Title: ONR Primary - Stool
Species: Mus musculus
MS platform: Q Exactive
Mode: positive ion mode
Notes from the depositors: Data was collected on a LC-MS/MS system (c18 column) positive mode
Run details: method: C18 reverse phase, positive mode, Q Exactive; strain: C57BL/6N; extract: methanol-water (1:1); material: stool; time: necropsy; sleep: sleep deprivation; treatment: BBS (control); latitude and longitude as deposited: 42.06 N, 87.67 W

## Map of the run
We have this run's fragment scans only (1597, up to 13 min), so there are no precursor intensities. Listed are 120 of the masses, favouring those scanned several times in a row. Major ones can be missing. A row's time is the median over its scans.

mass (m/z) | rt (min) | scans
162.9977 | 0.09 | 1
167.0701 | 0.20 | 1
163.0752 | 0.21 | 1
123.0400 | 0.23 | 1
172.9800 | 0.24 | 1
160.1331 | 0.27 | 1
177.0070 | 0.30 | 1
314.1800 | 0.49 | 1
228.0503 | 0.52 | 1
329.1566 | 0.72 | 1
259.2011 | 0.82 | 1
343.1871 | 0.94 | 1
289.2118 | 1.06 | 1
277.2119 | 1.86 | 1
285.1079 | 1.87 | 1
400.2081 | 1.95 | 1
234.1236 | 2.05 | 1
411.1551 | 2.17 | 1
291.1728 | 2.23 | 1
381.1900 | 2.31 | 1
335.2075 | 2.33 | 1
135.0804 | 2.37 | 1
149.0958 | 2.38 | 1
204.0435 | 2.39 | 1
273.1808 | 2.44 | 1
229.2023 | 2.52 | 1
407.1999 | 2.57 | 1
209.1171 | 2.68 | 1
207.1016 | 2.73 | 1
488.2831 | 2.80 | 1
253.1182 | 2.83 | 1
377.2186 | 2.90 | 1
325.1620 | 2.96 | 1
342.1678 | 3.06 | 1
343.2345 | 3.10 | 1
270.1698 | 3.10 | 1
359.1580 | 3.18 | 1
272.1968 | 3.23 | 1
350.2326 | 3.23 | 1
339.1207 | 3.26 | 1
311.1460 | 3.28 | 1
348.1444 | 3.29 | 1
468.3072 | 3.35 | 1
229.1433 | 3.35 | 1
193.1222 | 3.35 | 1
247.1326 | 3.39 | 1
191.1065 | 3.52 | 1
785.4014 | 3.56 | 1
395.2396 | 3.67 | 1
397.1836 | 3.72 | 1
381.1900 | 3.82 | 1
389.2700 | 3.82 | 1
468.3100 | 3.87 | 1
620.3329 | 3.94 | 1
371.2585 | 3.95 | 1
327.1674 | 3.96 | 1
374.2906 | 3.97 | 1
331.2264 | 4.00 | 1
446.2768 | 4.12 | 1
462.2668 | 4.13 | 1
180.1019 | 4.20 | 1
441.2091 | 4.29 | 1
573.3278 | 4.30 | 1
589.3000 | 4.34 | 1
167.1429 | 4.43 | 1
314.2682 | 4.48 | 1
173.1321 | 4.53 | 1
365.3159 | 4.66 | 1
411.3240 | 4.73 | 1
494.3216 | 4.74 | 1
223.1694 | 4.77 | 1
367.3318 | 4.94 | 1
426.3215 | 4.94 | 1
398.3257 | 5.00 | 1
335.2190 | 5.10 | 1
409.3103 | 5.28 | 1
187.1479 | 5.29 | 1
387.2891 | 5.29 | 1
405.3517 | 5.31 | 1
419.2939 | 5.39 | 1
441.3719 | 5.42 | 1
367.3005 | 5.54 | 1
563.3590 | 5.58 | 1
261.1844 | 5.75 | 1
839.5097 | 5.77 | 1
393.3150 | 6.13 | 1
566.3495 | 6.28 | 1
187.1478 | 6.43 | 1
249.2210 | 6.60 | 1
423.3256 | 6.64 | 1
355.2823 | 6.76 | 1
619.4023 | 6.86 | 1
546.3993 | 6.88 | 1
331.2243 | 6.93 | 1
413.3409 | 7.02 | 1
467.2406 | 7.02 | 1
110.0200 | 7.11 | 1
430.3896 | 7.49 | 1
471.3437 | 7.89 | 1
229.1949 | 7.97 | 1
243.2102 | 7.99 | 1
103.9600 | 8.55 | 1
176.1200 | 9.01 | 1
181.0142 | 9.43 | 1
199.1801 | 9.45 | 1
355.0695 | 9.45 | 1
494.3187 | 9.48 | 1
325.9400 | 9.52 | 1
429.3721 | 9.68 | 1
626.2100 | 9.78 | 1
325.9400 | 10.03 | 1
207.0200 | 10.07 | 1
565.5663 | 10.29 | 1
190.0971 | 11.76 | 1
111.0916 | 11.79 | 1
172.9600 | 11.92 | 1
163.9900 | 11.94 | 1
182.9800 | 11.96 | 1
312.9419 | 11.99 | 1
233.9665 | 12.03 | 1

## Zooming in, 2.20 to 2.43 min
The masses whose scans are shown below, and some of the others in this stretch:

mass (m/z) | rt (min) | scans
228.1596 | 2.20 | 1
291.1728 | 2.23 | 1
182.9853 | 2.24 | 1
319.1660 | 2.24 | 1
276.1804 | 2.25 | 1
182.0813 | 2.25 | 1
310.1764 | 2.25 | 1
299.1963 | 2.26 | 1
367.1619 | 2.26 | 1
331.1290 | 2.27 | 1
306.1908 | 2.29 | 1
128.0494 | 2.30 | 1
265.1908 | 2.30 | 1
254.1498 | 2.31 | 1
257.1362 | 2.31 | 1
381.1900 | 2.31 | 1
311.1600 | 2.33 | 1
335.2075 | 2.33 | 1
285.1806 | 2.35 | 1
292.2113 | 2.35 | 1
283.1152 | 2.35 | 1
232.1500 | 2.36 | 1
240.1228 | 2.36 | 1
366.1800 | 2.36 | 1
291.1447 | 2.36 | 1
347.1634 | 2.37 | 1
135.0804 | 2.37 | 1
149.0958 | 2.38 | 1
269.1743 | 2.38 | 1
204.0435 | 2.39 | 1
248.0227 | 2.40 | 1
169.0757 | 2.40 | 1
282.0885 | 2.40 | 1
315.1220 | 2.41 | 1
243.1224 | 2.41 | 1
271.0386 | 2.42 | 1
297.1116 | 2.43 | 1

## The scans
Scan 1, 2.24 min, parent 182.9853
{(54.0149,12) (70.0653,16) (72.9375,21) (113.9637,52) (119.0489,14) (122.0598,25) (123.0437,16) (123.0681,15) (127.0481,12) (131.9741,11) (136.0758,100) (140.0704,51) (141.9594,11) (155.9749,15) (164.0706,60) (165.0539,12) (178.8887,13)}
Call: Likely inorganic or metal-containing ion. A better scan would help confirm this.

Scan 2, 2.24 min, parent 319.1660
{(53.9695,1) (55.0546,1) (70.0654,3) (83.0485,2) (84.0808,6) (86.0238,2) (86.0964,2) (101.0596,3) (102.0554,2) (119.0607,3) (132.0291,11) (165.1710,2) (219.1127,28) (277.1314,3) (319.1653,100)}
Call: Ion formula probably C17H23N2O4+.
Peak assignments:
  55.0546: C4H7+
  70.0654: C4H8N+
  83.0485: C5H7O+
  84.0808: C5H10N+
  86.0238: C3H4NO2+
  86.0964: C5H12N+
  101.0596: C5H9O2+
  102.0554: C4H8NO2+
  119.0607: C7H7N2+
  132.0291: C4H6NO4+
  219.1127: C12H15N2O2+
  319.1653: C17H23N2O4+ precursor

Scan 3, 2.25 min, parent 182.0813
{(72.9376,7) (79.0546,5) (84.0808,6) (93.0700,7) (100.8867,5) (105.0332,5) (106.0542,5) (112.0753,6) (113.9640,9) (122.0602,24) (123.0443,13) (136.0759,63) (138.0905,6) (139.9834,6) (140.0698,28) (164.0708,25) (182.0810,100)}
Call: C9H12NO3+; most likely C9H11NO3 as [M+H]+. No structure assigned.
Peak assignments:
  79.0546: C6H7+
  84.0808: C5H10N+ loss of C4H2O3
  93.0700: C7H9+ loss of C2H3NO3
  105.0332: C7H5O+ loss of C2H7NO2
  112.0753: C6H10NO+ loss of C3H2O2
  122.0602: C7H8NO+ loss of C2H4O2
  123.0443: C7H7O2+ loss of C2H5NO
  136.0759: C8H10NO+ loss of CH2O2
  138.0905: C8H12NO+ loss of CO2
  140.0698: C7H10NO2+ loss of C2H2O
  164.0708: C9H10NO2+ loss of H2O
  182.0810: C9H12NO3+ precursor

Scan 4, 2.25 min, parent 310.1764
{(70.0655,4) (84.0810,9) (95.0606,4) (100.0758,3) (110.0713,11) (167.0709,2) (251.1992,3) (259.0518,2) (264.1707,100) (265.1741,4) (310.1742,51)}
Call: C15H24N3O4+; most likely C15H23N3O4 as [M+H]+. No structure assigned.
Peak assignments:
  70.0655: C4H8N+
  84.0810: C5H10N+
  110.0713: C5H8N3+
  264.1707: C14H22N3O2+ loss of CH2O2
  310.1742: C15H24N3O4+ precursor
Ranked candidates for C15H23N3O4 [M+H]+:
  CC(=O)CCCCCCC(=O)NC(Cc1cnc[nH]1)C(=O)O (in silico) 7%
  CCCCCCCC(=O)C(=O)NC(Cc1cnc[nH]1)C(=O)O (in silico) 5%
  O=CCCCCCCCC(=O)NC(Cc1cnc[nH]1)C(=O)O (in silico) 5%
  something else 83%

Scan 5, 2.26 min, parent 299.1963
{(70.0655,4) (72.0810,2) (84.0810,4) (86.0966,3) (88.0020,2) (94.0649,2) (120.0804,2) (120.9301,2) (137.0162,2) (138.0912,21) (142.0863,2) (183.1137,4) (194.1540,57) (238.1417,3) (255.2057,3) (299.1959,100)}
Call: Ion formula probably C15H27N2O4+.
Peak assignments:
  70.0655: C4H8N+
  72.0810: C4H10N+
  84.0810: C5H10N+
  86.0966: C5H12N+
  94.0649: C6H8N+
  138.0912: C8H12NO+
  142.0863: C7H12NO2+
  183.1137: C9H15N2O2+
  194.1540: C12H20NO+
  255.2057: C14H27N2O2+ loss of CO2
  299.1959: C15H27N2O4+ precursor

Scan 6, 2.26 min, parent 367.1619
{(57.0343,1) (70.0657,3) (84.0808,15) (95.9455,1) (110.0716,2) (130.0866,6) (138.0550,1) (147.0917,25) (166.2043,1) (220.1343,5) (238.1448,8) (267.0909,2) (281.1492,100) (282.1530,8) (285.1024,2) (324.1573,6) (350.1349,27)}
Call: Ion formula probably C16H23N4O6+. A better scan would help confirm this.
Peak assignments:
  84.0808: C5H10N+
  130.0866: C6H12NO2+
  147.0917: C9H11N2+
  238.1448: C13H20NO3+
  281.1492: C14H21N2O4+ loss of C2H2N2O2
  350.1349: C16H20N3O6+ loss of NH3

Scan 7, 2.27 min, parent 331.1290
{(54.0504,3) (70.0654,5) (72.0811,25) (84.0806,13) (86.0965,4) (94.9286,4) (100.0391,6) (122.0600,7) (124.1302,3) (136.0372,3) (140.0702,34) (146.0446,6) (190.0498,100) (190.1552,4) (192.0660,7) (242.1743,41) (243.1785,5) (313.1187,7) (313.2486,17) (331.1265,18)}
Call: Low-mass fragments fit 122.0600 C7H8NO+, 100.0391 C4H6NO2+, 84.0806 C5H10N+, 72.0811 C4H10N+, 70.0654 C4H8N+. No confident formula. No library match.

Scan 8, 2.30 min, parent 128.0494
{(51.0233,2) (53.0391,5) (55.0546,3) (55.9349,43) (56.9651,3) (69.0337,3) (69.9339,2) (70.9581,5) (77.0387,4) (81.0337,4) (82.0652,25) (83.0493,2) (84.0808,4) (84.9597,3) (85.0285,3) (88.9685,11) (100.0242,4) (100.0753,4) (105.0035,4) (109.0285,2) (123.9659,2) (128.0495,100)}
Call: The ion is C9H6N+. This ion alone may not settle the call.

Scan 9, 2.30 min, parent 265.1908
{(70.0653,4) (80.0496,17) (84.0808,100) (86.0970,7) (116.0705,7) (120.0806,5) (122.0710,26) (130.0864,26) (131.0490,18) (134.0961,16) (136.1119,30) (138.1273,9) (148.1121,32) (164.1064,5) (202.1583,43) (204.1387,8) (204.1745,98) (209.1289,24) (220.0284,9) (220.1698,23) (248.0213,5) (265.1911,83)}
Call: Ion formula probably C15H25N2O2+.
Peak assignments:
  80.0496: C5H6N+
  84.0808: C5H10N+
  86.0970: C5H12N+
  116.0705: C5H10NO2+
  120.0806: C8H10N+
  130.0864: C6H12NO2+
  131.0490: C9H7O+
  134.0961: C9H12N+
  136.1119: C9H14N+
  138.1273: C9H16N+
  148.1121: C10H14N+
  164.1064: C10H14NO+
  202.1583: C14H20N+ loss of CH5NO2
  204.1387: C13H18NO+ loss of C2H7NO
  204.1745: C14H22N+ loss of CH3NO2
  209.1289: C11H17N2O2+ loss of C4H8
  220.1698: C14H22NO+ loss of CH3NO
  265.1911: C15H25N2O2+ precursor

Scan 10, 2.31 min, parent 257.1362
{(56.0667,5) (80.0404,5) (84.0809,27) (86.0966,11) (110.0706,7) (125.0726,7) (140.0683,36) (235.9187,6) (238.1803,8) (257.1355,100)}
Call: Ion formula probably C16H18NO2+. What was isolated is the M+1 isotope of that ion.

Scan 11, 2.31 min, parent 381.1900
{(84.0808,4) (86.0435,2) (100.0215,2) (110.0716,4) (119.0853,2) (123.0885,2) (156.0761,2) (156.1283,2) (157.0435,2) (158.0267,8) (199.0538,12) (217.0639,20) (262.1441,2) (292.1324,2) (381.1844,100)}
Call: Low-mass fragments fit 156.0761 C6H10N3O2+, 119.0853 C9H11+, 84.0808 C5H10N+. No confident formula. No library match.

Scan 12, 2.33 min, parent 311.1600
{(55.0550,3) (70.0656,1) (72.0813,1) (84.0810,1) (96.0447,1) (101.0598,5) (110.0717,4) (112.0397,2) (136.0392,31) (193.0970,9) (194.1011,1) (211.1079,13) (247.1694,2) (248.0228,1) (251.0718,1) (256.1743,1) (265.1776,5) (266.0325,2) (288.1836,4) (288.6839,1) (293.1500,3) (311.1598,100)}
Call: Ion formula probably C15H23N2O5+. A better scan would help confirm this.
Peak assignments:
  55.0550: C4H7+
  84.0810: C5H10N+
  101.0598: C5H9O2+
  112.0397: C5H6NO2+
  136.0392: C7H6NO2+
  193.0970: C10H13N2O2+
  211.1079: C10H15N2O3+
  293.1500: C15H21N2O4+ loss of H2O
  311.1598: C15H23N2O5+ precursor

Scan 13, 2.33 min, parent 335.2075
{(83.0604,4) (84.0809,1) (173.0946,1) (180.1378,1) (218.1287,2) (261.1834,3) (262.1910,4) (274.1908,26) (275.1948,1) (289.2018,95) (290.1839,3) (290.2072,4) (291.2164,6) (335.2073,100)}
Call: Losses from the precursor: CH2O2 to 289.2018. Tentative formulas, best first: C17H27N4O3+ 0.84; C16H31O7+ 0.16. The first would be C17H26N4O3 as [M+H]+. Assuming C17H27N4O3+: peaks explained: 289.2018 C16H25N4O+, 274.1908 C16H24N3O+, 83.0604 C4H7N2+. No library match.

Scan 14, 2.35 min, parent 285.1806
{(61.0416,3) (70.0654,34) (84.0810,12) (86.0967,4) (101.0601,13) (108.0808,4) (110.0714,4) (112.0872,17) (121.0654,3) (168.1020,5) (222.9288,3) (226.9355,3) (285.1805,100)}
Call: Ion formula probably C14H25N2O4+. This ion alone may not settle the call.
Peak assignments:
  70.0654: C4H8N+
  84.0810: C5H10N+
  86.0967: C5H12N+
  101.0601: C5H9O2+
  108.0808: C7H10N+
  121.0654: C8H9O+
  168.1020: C9H14NO2+
  285.1805: C14H25N2O4+ precursor

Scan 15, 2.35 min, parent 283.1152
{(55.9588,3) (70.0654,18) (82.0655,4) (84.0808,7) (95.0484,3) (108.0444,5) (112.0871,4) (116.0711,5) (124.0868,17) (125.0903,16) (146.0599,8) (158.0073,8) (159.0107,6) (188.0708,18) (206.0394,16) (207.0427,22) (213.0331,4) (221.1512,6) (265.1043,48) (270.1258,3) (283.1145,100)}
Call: Losses from the precursor: H2O to 265.1043. Low-mass fragments fit 124.0868 C6H10N3+, 116.0711 C5H10NO2+, 108.0444 C6H6NO+, 84.0808 C5H10N+, 82.0655 C5H8N+, 70.0654 C4H8N+. No confident formula. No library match.

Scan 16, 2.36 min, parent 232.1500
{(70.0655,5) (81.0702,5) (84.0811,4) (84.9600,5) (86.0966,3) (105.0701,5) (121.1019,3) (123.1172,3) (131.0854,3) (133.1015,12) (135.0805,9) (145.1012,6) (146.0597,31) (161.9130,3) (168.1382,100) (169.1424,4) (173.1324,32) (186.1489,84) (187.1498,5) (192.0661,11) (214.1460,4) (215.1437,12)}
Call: Low-mass fragments fit 70.0655 C4H8N+. No confident formula. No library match.

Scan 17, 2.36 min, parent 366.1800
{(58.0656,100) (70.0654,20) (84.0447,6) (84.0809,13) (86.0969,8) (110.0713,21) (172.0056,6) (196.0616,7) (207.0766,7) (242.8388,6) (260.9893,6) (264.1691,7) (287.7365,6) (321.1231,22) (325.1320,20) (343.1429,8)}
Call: Losses from the precursor: C2H7N to 321.1231. Low-mass fragments fit 110.0713 C5H8N3+, 86.0969 C5H12N+, 84.0809 C5H10N+, 84.0447 C4H6NO+, 70.0654 C4H8N+, 58.0656 C3H8N+. Tentative formulas, best first: C13H28N5O5S+ 0.24; C21H24N3O3+ 0.15. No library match.

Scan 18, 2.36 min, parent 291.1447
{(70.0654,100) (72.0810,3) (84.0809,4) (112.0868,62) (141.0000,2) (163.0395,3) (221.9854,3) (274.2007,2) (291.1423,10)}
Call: Tentative formulas, best first: C14H19N4O3+ 0.88. The first would be C14H18N4O3 as [M+H]+. Assuming C14H19N4O3+: fragments: 112.0868 C5H10N3+, 84.0809 C5H10N+, 70.0654 C4H8N+. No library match.

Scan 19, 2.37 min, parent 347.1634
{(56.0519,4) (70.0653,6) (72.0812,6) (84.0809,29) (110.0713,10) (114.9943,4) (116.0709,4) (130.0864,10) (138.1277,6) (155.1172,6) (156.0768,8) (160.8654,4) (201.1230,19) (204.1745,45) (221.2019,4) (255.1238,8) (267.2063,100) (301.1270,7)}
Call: Losses from the precursor: SO3 to 267.2063. Tentative formulas, best first: C15H27N2O5S+ 0.59. The first would be C15H26N2O5S as [M+H]+. Assuming C15H27N2O5S+: fragment formulas: 267.2063 C15H27N2O2+, 221.2019 C14H25N2+, 204.1745 C14H22N+, 201.1230 C9H17N2O3+, 155.1172 C8H15N2O+, 138.1277 C9H16N+, 130.0864 C6H12NO2+, 116.0709 C5H10NO2+, 84.0809 C5H10N+, 72.0812 C4H10N+, 70.0653 C4H8N+. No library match.

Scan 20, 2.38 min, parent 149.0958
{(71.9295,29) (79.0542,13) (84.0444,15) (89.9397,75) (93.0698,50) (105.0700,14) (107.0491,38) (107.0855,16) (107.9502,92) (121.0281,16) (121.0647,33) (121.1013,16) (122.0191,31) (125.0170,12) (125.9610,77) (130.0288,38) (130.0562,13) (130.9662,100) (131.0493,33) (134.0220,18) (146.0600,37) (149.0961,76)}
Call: The ion is C10H13O+.

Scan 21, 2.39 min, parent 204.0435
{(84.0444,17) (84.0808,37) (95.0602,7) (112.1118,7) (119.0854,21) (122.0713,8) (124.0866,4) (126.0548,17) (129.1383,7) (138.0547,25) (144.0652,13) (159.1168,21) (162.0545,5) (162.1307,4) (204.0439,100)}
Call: C6H10N3O3S+; most likely C6H9N3O3S as [M+H]+. No structure assigned. A better scan would help confirm this.
Peak assignments:
  84.0444: C4H6NO+
  84.0808: C5H10N+
  95.0602: C5H7N2+
  122.0713: C6H8N3+ loss of H2O3S
  124.0866: C6H10N3+ loss of SO3
  126.0548: C6H8NO2+ loss of H2N2OS
  144.0652: C6H10NO3+ loss of N2S
  204.0439: C6H10N3O3S+ precursor
Ranked candidates for C6H9N3O3S [M+H]+:
  (4-amino-2-methylpyrimidin-5-yl)methanesulfonic acid, Cc1ncc(CS(=O)(=O)O)c(N)n1 5%
  (4,6-dimethylpyrimidin-2-yl)sulfamic acid, Cc1cc(C)nc(NS(=O)(=O)O)n1 5%
  something else 90%

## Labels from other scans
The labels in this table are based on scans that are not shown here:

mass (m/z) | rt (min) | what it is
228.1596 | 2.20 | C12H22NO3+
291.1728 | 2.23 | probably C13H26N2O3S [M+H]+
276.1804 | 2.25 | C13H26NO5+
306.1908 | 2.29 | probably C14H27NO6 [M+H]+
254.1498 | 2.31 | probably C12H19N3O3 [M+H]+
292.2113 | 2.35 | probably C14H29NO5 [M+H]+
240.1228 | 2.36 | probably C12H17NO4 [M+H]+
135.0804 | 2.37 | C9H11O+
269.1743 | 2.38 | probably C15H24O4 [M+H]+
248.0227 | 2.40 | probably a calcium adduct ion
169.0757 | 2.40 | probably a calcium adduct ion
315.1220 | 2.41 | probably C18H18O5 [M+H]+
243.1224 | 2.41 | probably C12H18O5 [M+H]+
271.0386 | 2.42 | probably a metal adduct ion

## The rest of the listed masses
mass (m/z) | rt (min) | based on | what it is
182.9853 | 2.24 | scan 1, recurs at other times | probably an inorganic or metal-containing ion (perhaps background, or a peak's tail)
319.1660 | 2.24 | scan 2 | tentatively C17H23N2O4+
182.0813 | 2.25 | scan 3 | probably C9H11NO3 [M+H]+
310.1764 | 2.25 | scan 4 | probably C15H23N3O4 [M+H]+
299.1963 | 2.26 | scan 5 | tentatively C15H27N2O4+
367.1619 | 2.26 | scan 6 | tentatively C16H23N4O6+
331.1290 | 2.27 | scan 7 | no label
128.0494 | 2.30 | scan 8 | probably C9H6N+
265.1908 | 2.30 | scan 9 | tentatively C15H25N2O2+
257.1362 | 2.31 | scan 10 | perhaps an isotope peak of C16H18NO2+
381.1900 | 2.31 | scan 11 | no label
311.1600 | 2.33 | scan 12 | tentatively C15H23N2O5+
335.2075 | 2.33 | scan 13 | no label
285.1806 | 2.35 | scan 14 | tentatively C14H25N2O4+
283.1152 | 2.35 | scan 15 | no label
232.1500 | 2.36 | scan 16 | no label
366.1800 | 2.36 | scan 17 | no label
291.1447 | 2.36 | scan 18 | no label
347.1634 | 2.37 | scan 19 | no label
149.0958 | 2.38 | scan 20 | probably C10H13O+
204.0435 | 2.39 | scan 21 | probably C6H9N3O3S [M+H]+
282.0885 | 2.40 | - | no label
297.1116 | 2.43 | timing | probably [M+H-H2O]+ of the molecule that gives 315.1220 (C18H18O5)

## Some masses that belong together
- At 2.41 min, 2 masses probably come from one molecule, C18H18O5: 315.1220 [M+H]+ and 297.1116 [M+H-H2O]+.